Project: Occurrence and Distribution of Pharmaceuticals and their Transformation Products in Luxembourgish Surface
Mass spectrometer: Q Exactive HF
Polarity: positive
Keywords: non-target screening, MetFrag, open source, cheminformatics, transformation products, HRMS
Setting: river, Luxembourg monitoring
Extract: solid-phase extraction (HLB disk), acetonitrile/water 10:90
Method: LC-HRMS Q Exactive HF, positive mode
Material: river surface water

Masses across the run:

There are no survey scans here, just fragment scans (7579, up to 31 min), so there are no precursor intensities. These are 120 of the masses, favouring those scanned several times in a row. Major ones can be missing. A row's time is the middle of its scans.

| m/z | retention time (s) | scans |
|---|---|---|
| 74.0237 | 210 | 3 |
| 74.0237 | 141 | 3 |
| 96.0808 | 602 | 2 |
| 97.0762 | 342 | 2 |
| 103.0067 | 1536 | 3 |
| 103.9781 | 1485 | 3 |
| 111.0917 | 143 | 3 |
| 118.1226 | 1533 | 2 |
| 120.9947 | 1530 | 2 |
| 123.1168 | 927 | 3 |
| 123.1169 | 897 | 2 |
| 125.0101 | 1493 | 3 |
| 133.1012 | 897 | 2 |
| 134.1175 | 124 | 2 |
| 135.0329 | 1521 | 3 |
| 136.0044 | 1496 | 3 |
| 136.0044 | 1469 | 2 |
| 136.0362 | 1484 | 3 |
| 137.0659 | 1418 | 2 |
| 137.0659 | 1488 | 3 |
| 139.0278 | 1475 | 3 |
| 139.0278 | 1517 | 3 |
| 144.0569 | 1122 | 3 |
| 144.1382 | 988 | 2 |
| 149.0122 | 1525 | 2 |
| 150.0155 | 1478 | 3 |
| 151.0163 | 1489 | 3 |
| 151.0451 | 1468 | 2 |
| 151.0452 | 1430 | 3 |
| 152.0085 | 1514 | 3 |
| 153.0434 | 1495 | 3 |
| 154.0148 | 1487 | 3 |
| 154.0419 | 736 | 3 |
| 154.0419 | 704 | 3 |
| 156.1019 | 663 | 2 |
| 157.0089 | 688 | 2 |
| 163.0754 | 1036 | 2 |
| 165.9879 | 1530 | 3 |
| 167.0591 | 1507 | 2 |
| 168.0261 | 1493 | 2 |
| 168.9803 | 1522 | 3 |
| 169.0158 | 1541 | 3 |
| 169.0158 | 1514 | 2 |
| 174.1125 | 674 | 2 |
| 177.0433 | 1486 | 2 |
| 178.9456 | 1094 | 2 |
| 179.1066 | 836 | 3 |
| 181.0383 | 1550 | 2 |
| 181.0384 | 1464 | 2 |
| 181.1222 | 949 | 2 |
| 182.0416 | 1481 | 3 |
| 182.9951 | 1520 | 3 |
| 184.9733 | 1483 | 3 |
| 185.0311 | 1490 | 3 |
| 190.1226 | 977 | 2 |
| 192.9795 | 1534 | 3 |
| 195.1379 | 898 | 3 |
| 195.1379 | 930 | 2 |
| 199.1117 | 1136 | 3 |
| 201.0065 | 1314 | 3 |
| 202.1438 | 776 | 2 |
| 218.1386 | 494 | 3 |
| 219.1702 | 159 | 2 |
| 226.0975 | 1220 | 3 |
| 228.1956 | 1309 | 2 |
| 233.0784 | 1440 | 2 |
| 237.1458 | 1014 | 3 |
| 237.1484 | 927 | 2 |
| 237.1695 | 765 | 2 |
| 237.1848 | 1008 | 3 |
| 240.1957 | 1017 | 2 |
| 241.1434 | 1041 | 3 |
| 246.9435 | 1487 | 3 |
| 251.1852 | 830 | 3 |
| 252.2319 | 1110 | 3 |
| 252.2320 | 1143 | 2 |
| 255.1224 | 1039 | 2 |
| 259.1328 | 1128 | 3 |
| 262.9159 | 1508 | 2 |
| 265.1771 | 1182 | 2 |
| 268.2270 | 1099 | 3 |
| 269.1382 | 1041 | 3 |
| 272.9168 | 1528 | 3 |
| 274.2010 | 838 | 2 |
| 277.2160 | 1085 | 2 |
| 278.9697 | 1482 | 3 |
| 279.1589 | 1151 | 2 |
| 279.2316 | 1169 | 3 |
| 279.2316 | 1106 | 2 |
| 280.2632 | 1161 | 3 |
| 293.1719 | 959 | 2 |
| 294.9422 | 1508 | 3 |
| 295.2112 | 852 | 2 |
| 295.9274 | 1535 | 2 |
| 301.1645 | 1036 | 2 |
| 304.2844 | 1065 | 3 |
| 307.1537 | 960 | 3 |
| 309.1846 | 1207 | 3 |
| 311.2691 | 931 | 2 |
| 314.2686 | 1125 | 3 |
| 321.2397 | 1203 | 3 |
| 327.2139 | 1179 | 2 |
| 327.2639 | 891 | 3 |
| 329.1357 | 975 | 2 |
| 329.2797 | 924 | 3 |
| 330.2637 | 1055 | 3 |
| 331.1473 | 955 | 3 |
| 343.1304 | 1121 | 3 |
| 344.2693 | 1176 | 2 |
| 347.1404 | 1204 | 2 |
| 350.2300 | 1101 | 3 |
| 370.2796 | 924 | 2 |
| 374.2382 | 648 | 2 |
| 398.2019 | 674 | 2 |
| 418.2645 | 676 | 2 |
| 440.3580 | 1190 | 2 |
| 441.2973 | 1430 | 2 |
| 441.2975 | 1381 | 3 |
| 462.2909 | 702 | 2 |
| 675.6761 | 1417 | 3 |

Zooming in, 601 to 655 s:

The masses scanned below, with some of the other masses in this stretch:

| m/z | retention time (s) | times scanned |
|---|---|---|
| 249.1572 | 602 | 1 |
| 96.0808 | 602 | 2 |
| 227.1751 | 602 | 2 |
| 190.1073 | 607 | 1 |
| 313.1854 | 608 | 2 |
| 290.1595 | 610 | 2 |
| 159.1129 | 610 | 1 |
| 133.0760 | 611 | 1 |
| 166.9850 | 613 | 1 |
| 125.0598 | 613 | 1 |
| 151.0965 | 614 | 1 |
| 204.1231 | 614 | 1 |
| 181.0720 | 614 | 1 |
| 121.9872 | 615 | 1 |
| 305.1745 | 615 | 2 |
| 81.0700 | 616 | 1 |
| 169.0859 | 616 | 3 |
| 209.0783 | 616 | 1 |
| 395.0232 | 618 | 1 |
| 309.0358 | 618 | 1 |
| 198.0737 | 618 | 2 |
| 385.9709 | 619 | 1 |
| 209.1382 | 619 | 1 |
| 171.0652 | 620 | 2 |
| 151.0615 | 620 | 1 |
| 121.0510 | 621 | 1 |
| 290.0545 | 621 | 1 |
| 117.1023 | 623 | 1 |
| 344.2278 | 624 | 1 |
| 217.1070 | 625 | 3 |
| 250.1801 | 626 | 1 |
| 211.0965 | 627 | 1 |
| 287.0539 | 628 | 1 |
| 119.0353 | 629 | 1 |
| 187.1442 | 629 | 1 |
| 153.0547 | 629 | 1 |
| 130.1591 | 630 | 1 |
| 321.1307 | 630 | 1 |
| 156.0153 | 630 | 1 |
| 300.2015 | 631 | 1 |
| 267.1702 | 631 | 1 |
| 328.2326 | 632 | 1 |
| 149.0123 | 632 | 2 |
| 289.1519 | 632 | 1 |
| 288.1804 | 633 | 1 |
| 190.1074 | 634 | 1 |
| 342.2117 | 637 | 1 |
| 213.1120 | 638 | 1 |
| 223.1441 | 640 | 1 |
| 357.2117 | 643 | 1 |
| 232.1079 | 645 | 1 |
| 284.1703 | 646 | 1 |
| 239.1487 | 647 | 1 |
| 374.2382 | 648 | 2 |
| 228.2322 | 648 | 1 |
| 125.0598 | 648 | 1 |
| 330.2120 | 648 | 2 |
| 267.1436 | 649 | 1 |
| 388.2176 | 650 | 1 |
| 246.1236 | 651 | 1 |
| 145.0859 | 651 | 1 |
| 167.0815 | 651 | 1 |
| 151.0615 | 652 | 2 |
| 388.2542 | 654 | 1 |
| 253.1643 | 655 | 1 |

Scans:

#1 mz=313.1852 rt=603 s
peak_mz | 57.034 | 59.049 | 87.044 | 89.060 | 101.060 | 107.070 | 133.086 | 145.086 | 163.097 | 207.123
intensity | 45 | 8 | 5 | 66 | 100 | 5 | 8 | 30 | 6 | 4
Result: C13H29O8+; most likely C13H28O8 as [M+H]+. No structure assigned. Likely class: Glycerolipids.
Fragment ions:
  163.097 = C7H15O4+
  145.086 = C7H13O3+
  133.086 = C6H13O3+
  107.070 = C4H11O3+
  101.060 = C5H9O2+
  89.060 = C4H9O2+
  87.044 = C4H7O2+
  59.049 = C3H7O+
  57.034 = C3H5O+
Possible structures for C13H28O8 [M+H]+ (probability):
  OCCOCCOCCOCC(O)COCCOCCO (in silico), p=0.13
  OCCOCCOCCOCC(CO)OCCOCCO, p=0.08
  OCCOCCOCC(COCCO)OCCOCCO, p=0.04
  pentaerythritol ethoxylate (3/4 EO/OH), OCCOCC(COCCO)(COCCO)COCCO, p=0.03
  other, p=0.72

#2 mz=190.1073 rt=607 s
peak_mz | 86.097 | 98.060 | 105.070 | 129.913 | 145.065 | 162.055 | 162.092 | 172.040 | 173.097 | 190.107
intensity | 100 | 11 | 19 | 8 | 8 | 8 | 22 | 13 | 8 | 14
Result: Ion formula C8H16NO4+; adduct and structure open. Likely class: Carboxylic acids and derivatives.
Fragment ions:
  190.107 = C8H16NO4+ (precursor)
  98.060 = C5H8NO+ loss of C3H8O3
  86.097 = C5H12N+

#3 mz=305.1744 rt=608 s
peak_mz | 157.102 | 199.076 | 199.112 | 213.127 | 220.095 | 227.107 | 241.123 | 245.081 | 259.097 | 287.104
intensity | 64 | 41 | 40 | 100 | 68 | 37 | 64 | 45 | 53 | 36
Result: C18H25O4+; most likely C18H24O4 as [M+H]+. No structure assigned. This scan alone may not settle the call.
Fragment ions:
  241.123 = C16H17O2+
  227.107 = C15H15O2+
  213.127 = C15H17O+ loss of C3H8O3
  199.112 = C14H15O+
  157.102 = C12H13+

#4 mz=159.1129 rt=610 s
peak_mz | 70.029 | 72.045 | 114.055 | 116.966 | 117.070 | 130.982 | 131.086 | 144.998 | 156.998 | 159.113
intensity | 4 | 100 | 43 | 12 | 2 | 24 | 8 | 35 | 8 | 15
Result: Tentatively N,N-dimethylmorpholine-4-carboxamide, CN(C)C(=O)N1CCOCC1 (C7H14N2O2, [M+H]+).
Fragment ions:
  159.113 = C7H15N2O2+ (precursor)
  114.055 = C5H8NO2+ loss of C2H7N
  72.045 = C3H6NO+ loss of C4H9NO
Possible structures for C7H14N2O2 [M+H]+ (probability):
  N,N-dimethylmorpholine-4-carboxamide, CN(C)C(=O)N1CCOCC1, p=0.53
  other, p=0.47

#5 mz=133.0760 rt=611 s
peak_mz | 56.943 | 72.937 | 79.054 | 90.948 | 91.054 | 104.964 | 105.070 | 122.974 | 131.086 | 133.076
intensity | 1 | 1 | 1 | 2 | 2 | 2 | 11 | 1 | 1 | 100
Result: Ion formula C8H9N2+; adduct and structure open.

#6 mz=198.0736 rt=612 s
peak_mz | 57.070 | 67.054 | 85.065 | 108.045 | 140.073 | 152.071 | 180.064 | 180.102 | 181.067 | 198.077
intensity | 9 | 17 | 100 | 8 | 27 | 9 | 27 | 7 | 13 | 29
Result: Tentative composition C9H12NO4+.
Fragment ions:
  198.077 = C9H12NO4+ (precursor)
  152.071 = C8H10NO2+ loss of CH2O2
  108.045 = C6H6NO+ loss of C3H6O3
  85.065 = C5H9O+
  67.054 = C5H7+
  57.070 = C4H9+

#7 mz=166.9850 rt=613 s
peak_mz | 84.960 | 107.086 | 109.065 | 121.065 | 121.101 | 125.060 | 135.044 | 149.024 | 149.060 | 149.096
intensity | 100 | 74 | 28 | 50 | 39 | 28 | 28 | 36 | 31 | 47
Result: Not annotated.

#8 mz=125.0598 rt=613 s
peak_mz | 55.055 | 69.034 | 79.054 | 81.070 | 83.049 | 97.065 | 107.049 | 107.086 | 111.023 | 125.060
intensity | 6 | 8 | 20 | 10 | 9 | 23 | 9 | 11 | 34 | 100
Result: Ion formula C7H9O2+; adduct and structure open.
Fragment ions:
  125.060 = C7H9O2+ (precursor)
  107.049 = C7H7O+ loss of H2O
  97.065 = C6H9O+ loss of CO
  83.049 = C5H7O+ loss of C2H2O
  81.070 = C6H9+ loss of CO2
  79.054 = C6H7+ loss of CH2O2
  69.034 = C4H5O+ loss of C3H4O
  55.055 = C4H7+ loss of C3H2O2

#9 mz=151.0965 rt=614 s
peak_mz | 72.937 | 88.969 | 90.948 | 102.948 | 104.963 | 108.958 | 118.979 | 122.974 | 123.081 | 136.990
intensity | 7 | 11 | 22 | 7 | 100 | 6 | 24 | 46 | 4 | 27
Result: C6H15O4+; most likely C6H14O4 as [M+H]+. No structure assigned. Much of the strong signal is not assigned to this ion.

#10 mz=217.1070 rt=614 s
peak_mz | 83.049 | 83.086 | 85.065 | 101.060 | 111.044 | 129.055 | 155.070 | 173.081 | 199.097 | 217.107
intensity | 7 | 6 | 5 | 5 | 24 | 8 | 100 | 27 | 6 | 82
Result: Tentatively Lactone G (AA-DEG), O=C1CCCCC(=O)OCCOCCO1 or a related isomer (C10H16O5, [M+H]+).
Fragment ions:
  217.107 = C10H17O5+ (precursor)
  199.097 = C10H15O4+ loss of H2O
  173.081 = C8H13O4+ loss of C2H4O
  155.070 = C8H11O3+ loss of C2H6O2
  129.055 = C6H9O3+ loss of C4H8O2
  111.044 = C6H7O2+
  101.060 = C5H9O2+
  85.065 = C5H9O+
  83.086 = C6H11+
  83.049 = C5H7O+
Possible structures for C10H16O5 [M+H]+ (probability):
  Lactone G (AA-DEG), O=C1CCCCC(=O)OCCOCCO1, p=0.46
  other, p=0.54

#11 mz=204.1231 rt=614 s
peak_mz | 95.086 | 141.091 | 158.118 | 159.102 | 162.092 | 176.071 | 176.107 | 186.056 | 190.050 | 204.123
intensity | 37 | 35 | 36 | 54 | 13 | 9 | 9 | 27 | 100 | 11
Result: Tentative composition C9H18NO4+.
Fragment ions:
  204.123 = C9H18NO4+ (precursor)
  159.102 = C8H15O3+ loss of CH3NO
  158.118 = C8H16NO2+ loss of CH2O2
  141.091 = C8H13O2+ loss of CH5NO2
  95.086 = C7H11+

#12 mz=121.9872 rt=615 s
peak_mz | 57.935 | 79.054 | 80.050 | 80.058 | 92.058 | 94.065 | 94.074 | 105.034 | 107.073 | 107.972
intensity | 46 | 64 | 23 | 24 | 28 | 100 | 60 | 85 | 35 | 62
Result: Not annotated.

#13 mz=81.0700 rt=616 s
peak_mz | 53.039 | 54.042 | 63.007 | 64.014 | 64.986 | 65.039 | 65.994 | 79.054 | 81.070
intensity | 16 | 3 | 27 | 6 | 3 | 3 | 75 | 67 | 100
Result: Ion formula C6H9+; adduct and structure open. Possibly formed in the source.

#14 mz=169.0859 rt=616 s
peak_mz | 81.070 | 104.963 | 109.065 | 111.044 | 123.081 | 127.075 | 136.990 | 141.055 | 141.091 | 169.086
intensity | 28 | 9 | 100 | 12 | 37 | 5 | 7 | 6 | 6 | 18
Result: C9H13O3+; most likely C9H12O3 as [M+H]+. No structure assigned.
Fragment ions:
  169.086 = C9H13O3+ (precursor)
  141.091 = C8H13O2+ loss of CO
  141.055 = C7H9O3+ loss of C2H4
  127.075 = C7H11O2+ loss of C2H2O
  123.081 = C8H11O+ loss of CH2O2
  111.044 = C6H7O2+ loss of C3H6O
  109.065 = C7H9O+ loss of C2H4O2
  81.070 = C6H9+ loss of C3H4O3
Possible structures for C9H12O3 [M+H]+ (probability):
  3-methyl-2-(3-oxobutyl)-2H-furan-5-one, CC(=O)CCC1OC(=O)C=C1C, p=0.24
  CC(=O)CCC1=C(C)COC1=O (in silico), p=0.08
  3,5-dimethyl-5-(2-oxopropyl)furan-2-one, CC(=O)CC1(C)C=C(C)C(=O)O1, p=0.05
  2-(3-oxobutyl)cyclopentane-1,3-dione, CC(=O)CCC1C(=O)CCC1=O, p=0.03
  other, p=0.60

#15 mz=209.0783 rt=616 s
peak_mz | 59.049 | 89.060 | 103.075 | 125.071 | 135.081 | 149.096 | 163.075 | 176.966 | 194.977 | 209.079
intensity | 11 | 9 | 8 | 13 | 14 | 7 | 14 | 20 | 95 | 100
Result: Tentative composition C9H14NaO4+. This ion alone may not settle the call.

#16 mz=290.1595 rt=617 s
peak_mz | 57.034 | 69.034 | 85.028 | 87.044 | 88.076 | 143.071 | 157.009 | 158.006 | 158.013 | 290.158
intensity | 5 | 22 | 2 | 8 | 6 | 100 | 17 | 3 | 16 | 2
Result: Tentative composition C13H24NO6+.
Fragment ions:
  290.158 = C13H24NO6+ (precursor)
  143.071 = C7H11O3+
  88.076 = C4H10NO+
  87.044 = C4H7O2+
  69.034 = C4H5O+
  57.034 = C3H5O+

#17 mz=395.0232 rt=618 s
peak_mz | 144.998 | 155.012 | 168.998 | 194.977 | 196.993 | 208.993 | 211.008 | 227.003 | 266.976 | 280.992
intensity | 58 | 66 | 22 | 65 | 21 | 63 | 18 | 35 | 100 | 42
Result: Formula candidates: C10H12N4O11P+, score 0.09.

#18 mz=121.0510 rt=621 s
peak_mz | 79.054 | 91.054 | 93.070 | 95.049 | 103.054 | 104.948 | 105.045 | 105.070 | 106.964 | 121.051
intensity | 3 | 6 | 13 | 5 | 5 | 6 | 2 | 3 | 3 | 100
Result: Tentative composition C5H5N4+.

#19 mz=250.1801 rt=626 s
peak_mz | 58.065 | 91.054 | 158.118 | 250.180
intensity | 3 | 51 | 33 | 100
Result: C15H24NO2+; most likely C15H24NO2 as [M]+. No structure assigned. Likely class: Benzene and substituted derivatives.
Fragment ions:
  250.180 = C15H24NO2+ (precursor)
  158.118 = C8H16NO2+ loss of C7H8
  91.054 = C7H7+
  58.065 = C3H8N+
Possible structures for C15H24NO2 [M]+ (probability):
  C[N+](C)(CCCCCC(=O)O)Cc1ccccc1 (in silico), p=0.23
  other, p=0.77

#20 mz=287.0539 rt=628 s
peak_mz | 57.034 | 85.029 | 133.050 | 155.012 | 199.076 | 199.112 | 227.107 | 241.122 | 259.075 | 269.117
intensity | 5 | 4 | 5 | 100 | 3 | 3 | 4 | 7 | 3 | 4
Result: C10H12ClN4O4+; most likely C10H11ClN4O4 as [M+H]+. No structure assigned. Likely class: Purine nucleosides.
Fragment ions:
  155.012 = C5H4ClN4+
  133.050 = C5H9O4+
  57.034 = C3H5O+
Possible structures for C10H11ClN4O4 [M+H]+ (probability):
  6-Chloropurine riboside, OCC1OC(n2cnc3c(Cl)ncnc32)C(O)C1O, p=0.14
  other, p=0.86

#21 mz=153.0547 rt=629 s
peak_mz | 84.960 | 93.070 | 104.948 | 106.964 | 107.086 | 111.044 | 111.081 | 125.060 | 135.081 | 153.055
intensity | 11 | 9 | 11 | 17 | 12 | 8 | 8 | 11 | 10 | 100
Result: Losses from the precursor: CO to 125.060, C2H2O to 111.044. Low-mass fragments fit 125.060 C7H9O2+, 111.044 C6H7O2+, 93.070 C7H9+.

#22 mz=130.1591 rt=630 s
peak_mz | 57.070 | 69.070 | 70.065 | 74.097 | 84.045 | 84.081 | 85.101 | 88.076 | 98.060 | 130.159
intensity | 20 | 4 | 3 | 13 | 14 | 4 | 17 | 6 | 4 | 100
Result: Ion formula C8H20N+; adduct and structure open. Likely class: Organonitrogen compounds.
Fragment ions:
  130.159 = C8H20N+ (precursor)
  85.101 = C6H13+ loss of C2H7N
  74.097 = C4H12N+ loss of C4H8
  69.070 = C5H9+
  57.070 = C4H9+ loss of C4H11N

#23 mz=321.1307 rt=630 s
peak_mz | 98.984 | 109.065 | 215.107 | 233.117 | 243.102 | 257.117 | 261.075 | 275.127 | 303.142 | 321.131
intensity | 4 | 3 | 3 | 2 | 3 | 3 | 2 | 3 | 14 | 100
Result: Ion formula C12H26KO7+; adduct and structure open. This ion alone may not settle the call.

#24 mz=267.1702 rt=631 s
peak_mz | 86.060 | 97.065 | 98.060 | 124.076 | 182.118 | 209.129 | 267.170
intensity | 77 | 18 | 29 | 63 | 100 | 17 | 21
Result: C14H23N2O3+; most likely C14H22N2O3 as [M+H]+. No structure assigned.
Fragment ions:
  267.170 = C14H23N2O3+ (precursor)
  209.129 = C11H17N2O2+ loss of C3H6O
  182.118 = C10H16NO2+ loss of C4H7NO
  124.076 = C7H10NO+
  98.060 = C5H8NO+
  97.065 = C6H9O+
  86.060 = C4H8NO+

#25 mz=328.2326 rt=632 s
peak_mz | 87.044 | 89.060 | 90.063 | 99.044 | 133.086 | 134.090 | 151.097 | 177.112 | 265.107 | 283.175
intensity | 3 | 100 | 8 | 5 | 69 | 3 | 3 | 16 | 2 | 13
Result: C14H34NO7+; most likely C14H30O7 as [M+NH4]+. No structure assigned. Likely class: Organooxygen compounds.
Fragment ions:
  283.175 = C12H27O7+ loss of C2H7N
  177.112 = C8H17O4+
  133.086 = C6H13O3+
  99.044 = C5H7O2+
  89.060 = C4H9O2+
Possible structures for C14H30O7 [M+NH4]+ (probability):
  CCOCCOCCOCCOCCOCCOCCO, p=0.43
  CCC(O)COCCOCCOCCOCCOCCO, p=0.03
  other, p=0.54

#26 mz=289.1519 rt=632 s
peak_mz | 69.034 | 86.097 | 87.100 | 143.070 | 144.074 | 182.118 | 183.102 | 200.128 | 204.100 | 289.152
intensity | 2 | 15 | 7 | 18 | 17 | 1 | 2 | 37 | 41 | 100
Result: Appears at about the same time as scan 24, and together they fit one molecule, C14H22N2O3, as [M+H]+ there and [M+Na]+ here. So this ion is probably C14H22N2NaO3+.
Fragment ions:
  289.152 = C14H22N2NaO3+ (precursor)
  204.100 = C10H15NNaO2+ loss of C4H7NO
  200.128 = C10H18NO3+ loss of C4H4NNa
  183.102 = C10H15O3+
  143.070 = C7H11O3+
  86.097 = C5H12N+
  69.034 = C4H5O+

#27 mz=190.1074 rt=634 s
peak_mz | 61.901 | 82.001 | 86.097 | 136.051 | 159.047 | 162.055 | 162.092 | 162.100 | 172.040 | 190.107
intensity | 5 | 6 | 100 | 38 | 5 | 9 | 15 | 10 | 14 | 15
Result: Tentative composition C8H16NO4+. Likely class: Carboxylic acids and derivatives.
Fragment ions:
  190.107 = C8H16NO4+ (precursor)
  86.097 = C5H12N+

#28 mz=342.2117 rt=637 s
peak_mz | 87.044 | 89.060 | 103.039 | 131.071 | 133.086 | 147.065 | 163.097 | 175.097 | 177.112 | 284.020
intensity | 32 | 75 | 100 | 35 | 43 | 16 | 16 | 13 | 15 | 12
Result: Tentatively CCOC(=O)COCCOCCOCCOCCOCCO or a related isomer (C14H28O8, [M+NH4]+).
Fragment ions:
  177.112 = C8H17O4+
  175.097 = C8H15O4+
  163.097 = C7H15O4+
  147.065 = C6H11O4+
  133.086 = C6H13O3+
  131.071 = C6H11O3+
  103.039 = C4H7O3+
  89.060 = C4H9O2+
  87.044 = C4H7O2+
Possible structures for C14H28O8 [M+NH4]+ (probability):
  CCOC(=O)COCCOCCOCCOCCOCCO, p=0.42
  other, p=0.58

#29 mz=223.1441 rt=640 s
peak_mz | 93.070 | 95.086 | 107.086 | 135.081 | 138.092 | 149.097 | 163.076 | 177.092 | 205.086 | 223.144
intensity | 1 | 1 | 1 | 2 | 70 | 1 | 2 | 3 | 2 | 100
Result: Tentative composition C12H19N2O2+.
Fragment ions:
  223.144 = C12H19N2O2+ (precursor)
  138.092 = C8H12NO+ loss of C4H7NO

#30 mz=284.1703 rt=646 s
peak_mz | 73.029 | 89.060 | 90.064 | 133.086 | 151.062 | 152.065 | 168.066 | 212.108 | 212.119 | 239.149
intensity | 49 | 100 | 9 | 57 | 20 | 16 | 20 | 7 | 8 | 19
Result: Ion formula C11H26NO7+; adduct and structure open. Likely class: Carboxylic acids and derivatives.
Fragment ions:
  239.149 = C10H23O6+ loss of CH3NO
  168.066 = C8H10NO3+
  133.086 = C6H13O3+
  89.060 = C4H9O2+
  73.029 = C3H5O2+

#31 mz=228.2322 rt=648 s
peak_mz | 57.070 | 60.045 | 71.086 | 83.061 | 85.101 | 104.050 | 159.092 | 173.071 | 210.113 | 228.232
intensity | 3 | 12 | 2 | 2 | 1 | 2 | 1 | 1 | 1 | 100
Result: C14H30NO+; most likely C14H29NO as [M+H]+. No structure assigned.
Fragment ions:
  228.232 = C14H30NO+ (precursor)
  85.101 = C6H13+
  71.086 = C5H11+
  60.045 = C2H6NO+
  57.070 = C4H9+
Possible structures for C14H29NO [M+H]+ (probability):
  N-dodecylacetamide, CCCCCCCCCCCCNC(C)=O, p=0.48
  CC(=O)NCCCCCCCCCC(C)C (in silico), p=0.03
  other, p=0.49

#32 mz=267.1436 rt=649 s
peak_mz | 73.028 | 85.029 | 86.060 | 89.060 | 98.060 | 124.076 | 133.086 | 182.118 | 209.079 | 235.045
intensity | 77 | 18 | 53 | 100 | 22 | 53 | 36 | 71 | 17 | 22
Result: Tentative composition C11H23O7+. This ion alone may not settle the call.

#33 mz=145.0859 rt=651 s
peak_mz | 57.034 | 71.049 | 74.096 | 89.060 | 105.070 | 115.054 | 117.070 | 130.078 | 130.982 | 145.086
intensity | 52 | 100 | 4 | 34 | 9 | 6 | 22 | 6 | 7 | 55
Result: Formula candidates: C7H13O3+, score 0.60. The first would be C7H12O3 as [M+H]+. Assuming C7H13O3+: peaks explained: 89.060 C4H9O2+, 71.049 C4H7O+, 57.034 C3H5O+.

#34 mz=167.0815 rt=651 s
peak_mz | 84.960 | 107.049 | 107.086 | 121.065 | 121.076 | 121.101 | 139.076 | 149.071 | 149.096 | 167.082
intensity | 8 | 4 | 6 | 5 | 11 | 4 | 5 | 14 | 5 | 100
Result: C8H11N2O2+; most likely C8H10N2O2 as [M+H]+. No structure assigned.
Fragment ions:
  167.082 = C8H11N2O2+ (precursor)
  149.071 = C8H9N2O+ loss of H2O
  121.076 = C7H9N2+ loss of CH2O2
  107.049 = C7H7O+ loss of CH4N2O

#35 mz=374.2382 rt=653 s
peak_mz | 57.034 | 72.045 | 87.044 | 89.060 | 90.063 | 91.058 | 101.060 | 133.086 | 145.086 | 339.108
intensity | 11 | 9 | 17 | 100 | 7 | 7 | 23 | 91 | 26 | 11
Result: C15H36NO9+; most likely C15H32O9 as [M+NH4]+. No structure assigned. Likely class: Glycerolipids.
Fragment ions:
  145.086 = C7H13O3+
  133.086 = C6H13O3+
  101.060 = C5H9O2+
  89.060 = C4H9O2+
  87.044 = C4H7O2+
  57.034 = C3H5O+
Possible structures for C15H32O9 [M+NH4]+ (probability):
  1,3-bis[2-[2-(2-hydroxyethoxy)ethoxy]ethoxy]propan-2-ol, OCCOCCOCCOCC(O)COCCOCCOCCO, p=0.32
  OCCOCCOCC(COCCOCCO)OCCOCCO, p=0.07
  OCCOCCOCCOCCOCCOCCOCC(O)CO, p=0.04
  other, p=0.57

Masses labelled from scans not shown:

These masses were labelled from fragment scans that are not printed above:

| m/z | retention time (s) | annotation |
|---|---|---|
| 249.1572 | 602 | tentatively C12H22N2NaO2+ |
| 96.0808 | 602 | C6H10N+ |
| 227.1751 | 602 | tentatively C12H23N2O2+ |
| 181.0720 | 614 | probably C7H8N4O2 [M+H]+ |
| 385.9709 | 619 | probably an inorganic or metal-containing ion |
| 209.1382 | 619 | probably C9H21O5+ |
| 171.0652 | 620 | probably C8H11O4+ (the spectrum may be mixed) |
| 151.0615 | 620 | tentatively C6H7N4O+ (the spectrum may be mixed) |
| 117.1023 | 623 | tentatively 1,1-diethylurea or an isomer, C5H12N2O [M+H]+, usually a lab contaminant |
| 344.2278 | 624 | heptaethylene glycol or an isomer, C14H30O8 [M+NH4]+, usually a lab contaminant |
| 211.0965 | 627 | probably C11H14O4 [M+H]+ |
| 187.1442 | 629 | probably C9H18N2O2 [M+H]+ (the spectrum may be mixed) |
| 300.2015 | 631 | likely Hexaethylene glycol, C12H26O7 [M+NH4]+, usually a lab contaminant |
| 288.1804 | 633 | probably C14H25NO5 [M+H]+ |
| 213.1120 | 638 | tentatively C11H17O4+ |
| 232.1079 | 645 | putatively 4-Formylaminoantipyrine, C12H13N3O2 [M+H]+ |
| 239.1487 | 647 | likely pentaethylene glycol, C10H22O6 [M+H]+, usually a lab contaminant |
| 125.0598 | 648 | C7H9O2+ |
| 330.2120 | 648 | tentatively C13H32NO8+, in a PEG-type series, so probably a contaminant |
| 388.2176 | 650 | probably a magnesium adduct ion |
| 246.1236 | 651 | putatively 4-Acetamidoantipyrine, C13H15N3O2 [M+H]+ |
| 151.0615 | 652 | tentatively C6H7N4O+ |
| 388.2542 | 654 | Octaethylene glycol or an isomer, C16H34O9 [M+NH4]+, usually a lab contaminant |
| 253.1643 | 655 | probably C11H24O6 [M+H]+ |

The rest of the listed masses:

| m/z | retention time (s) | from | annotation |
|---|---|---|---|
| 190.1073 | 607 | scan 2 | C8H16NO4+ |
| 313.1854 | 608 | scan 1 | probably C13H28O8 [M+H]+, in a PEG-type series, so probably a contaminant |
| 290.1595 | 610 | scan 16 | tentatively C13H24NO6+ |
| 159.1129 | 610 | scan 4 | tentatively N,N-dimethylmorpholine-4-carboxamide, C7H14N2O2 [M+H]+ |
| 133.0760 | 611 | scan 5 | probably C8H9N2+ |
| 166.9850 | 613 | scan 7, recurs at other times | no label (perhaps background, or a peak's tail) |
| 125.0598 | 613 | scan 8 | C7H9O2+ |
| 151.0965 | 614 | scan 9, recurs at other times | probably C6H14O4 [M+H]+ (the spectrum may be mixed) (perhaps background, or a peak's tail) |
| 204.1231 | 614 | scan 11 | tentatively C9H18NO4+ |
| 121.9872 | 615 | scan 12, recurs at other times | no label (perhaps background, or a peak's tail) |
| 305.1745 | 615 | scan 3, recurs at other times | probably C18H24O4 [M+H]+ (perhaps background, or a peak's tail) |
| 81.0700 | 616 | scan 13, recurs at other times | probably C6H9+ (perhaps background, or a peak's tail) |
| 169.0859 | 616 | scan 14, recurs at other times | probably C9H12O3 [M+H]+ (perhaps background, or a peak's tail) |
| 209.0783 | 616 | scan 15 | tentatively C9H14NaO4+ |
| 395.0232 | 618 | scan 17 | no label |
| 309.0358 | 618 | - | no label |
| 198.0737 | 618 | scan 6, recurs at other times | tentatively C9H12NO4+ (perhaps background, or a peak's tail) |
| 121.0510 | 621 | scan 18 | tentatively C5H5N4+ |
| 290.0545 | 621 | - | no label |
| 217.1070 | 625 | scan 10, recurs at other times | tentatively Lactone G (AA-DEG) or an isomer, C10H16O5 [M+H]+, usually a lab contaminant (perhaps background, or a peak's tail) |
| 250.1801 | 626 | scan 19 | probably C15H24NO2 [M]+ |
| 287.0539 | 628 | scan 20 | probably C10H11ClN4O4 [M+H]+ |
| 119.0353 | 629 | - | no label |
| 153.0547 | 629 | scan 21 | no label |
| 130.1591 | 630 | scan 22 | C8H20N+ |
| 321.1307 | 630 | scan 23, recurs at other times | probably C12H26KO7+ (perhaps background, or a peak's tail) |
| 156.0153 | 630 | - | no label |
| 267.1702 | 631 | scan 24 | probably C14H22N2O3 [M+H]+ |
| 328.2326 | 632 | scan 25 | probably C14H30O7 [M+NH4]+ |
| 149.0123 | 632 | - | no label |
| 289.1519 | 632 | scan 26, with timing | probably [M+Na]+ of the molecule that gives 267.1702 (C14H22N2O3) |
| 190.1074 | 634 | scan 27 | tentatively C8H16NO4+ |
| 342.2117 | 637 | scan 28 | tentatively CCOC(=O)COCCOCCOCCOCCOCCO or an isomer, C14H28O8 [M+NH4]+, usually a lab contaminant |
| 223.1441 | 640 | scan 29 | tentatively C12H19N2O2+ |
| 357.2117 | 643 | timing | probably [M+H]+ of the molecule that gives 374.2382 (C15H32O9), in a PEG-type series, so probably a contaminant |
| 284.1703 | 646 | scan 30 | C11H26NO7+, in a PEG-type series, so probably a contaminant |
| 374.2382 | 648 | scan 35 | probably C15H32O9 [M+NH4]+, in a PEG-type series, so probably a contaminant |
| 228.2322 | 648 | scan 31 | probably C14H29NO [M+H]+ |
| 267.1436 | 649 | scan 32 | tentatively C11H23O7+ |
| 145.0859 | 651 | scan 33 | no label |
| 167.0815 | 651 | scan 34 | probably C8H10N2O2 [M+H]+ |

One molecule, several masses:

- At 631 s, 2 masses probably come from one molecule, C14H22N2O3: 267.1702 [M+H]+ and 289.1519 [M+Na]+.
- At 648 s, 2 masses probably come from one molecule, C15H32O9, in a PEG-type series, so probably a contaminant: 374.2382 [M+NH4]+ and 357.2117 [M+H]+.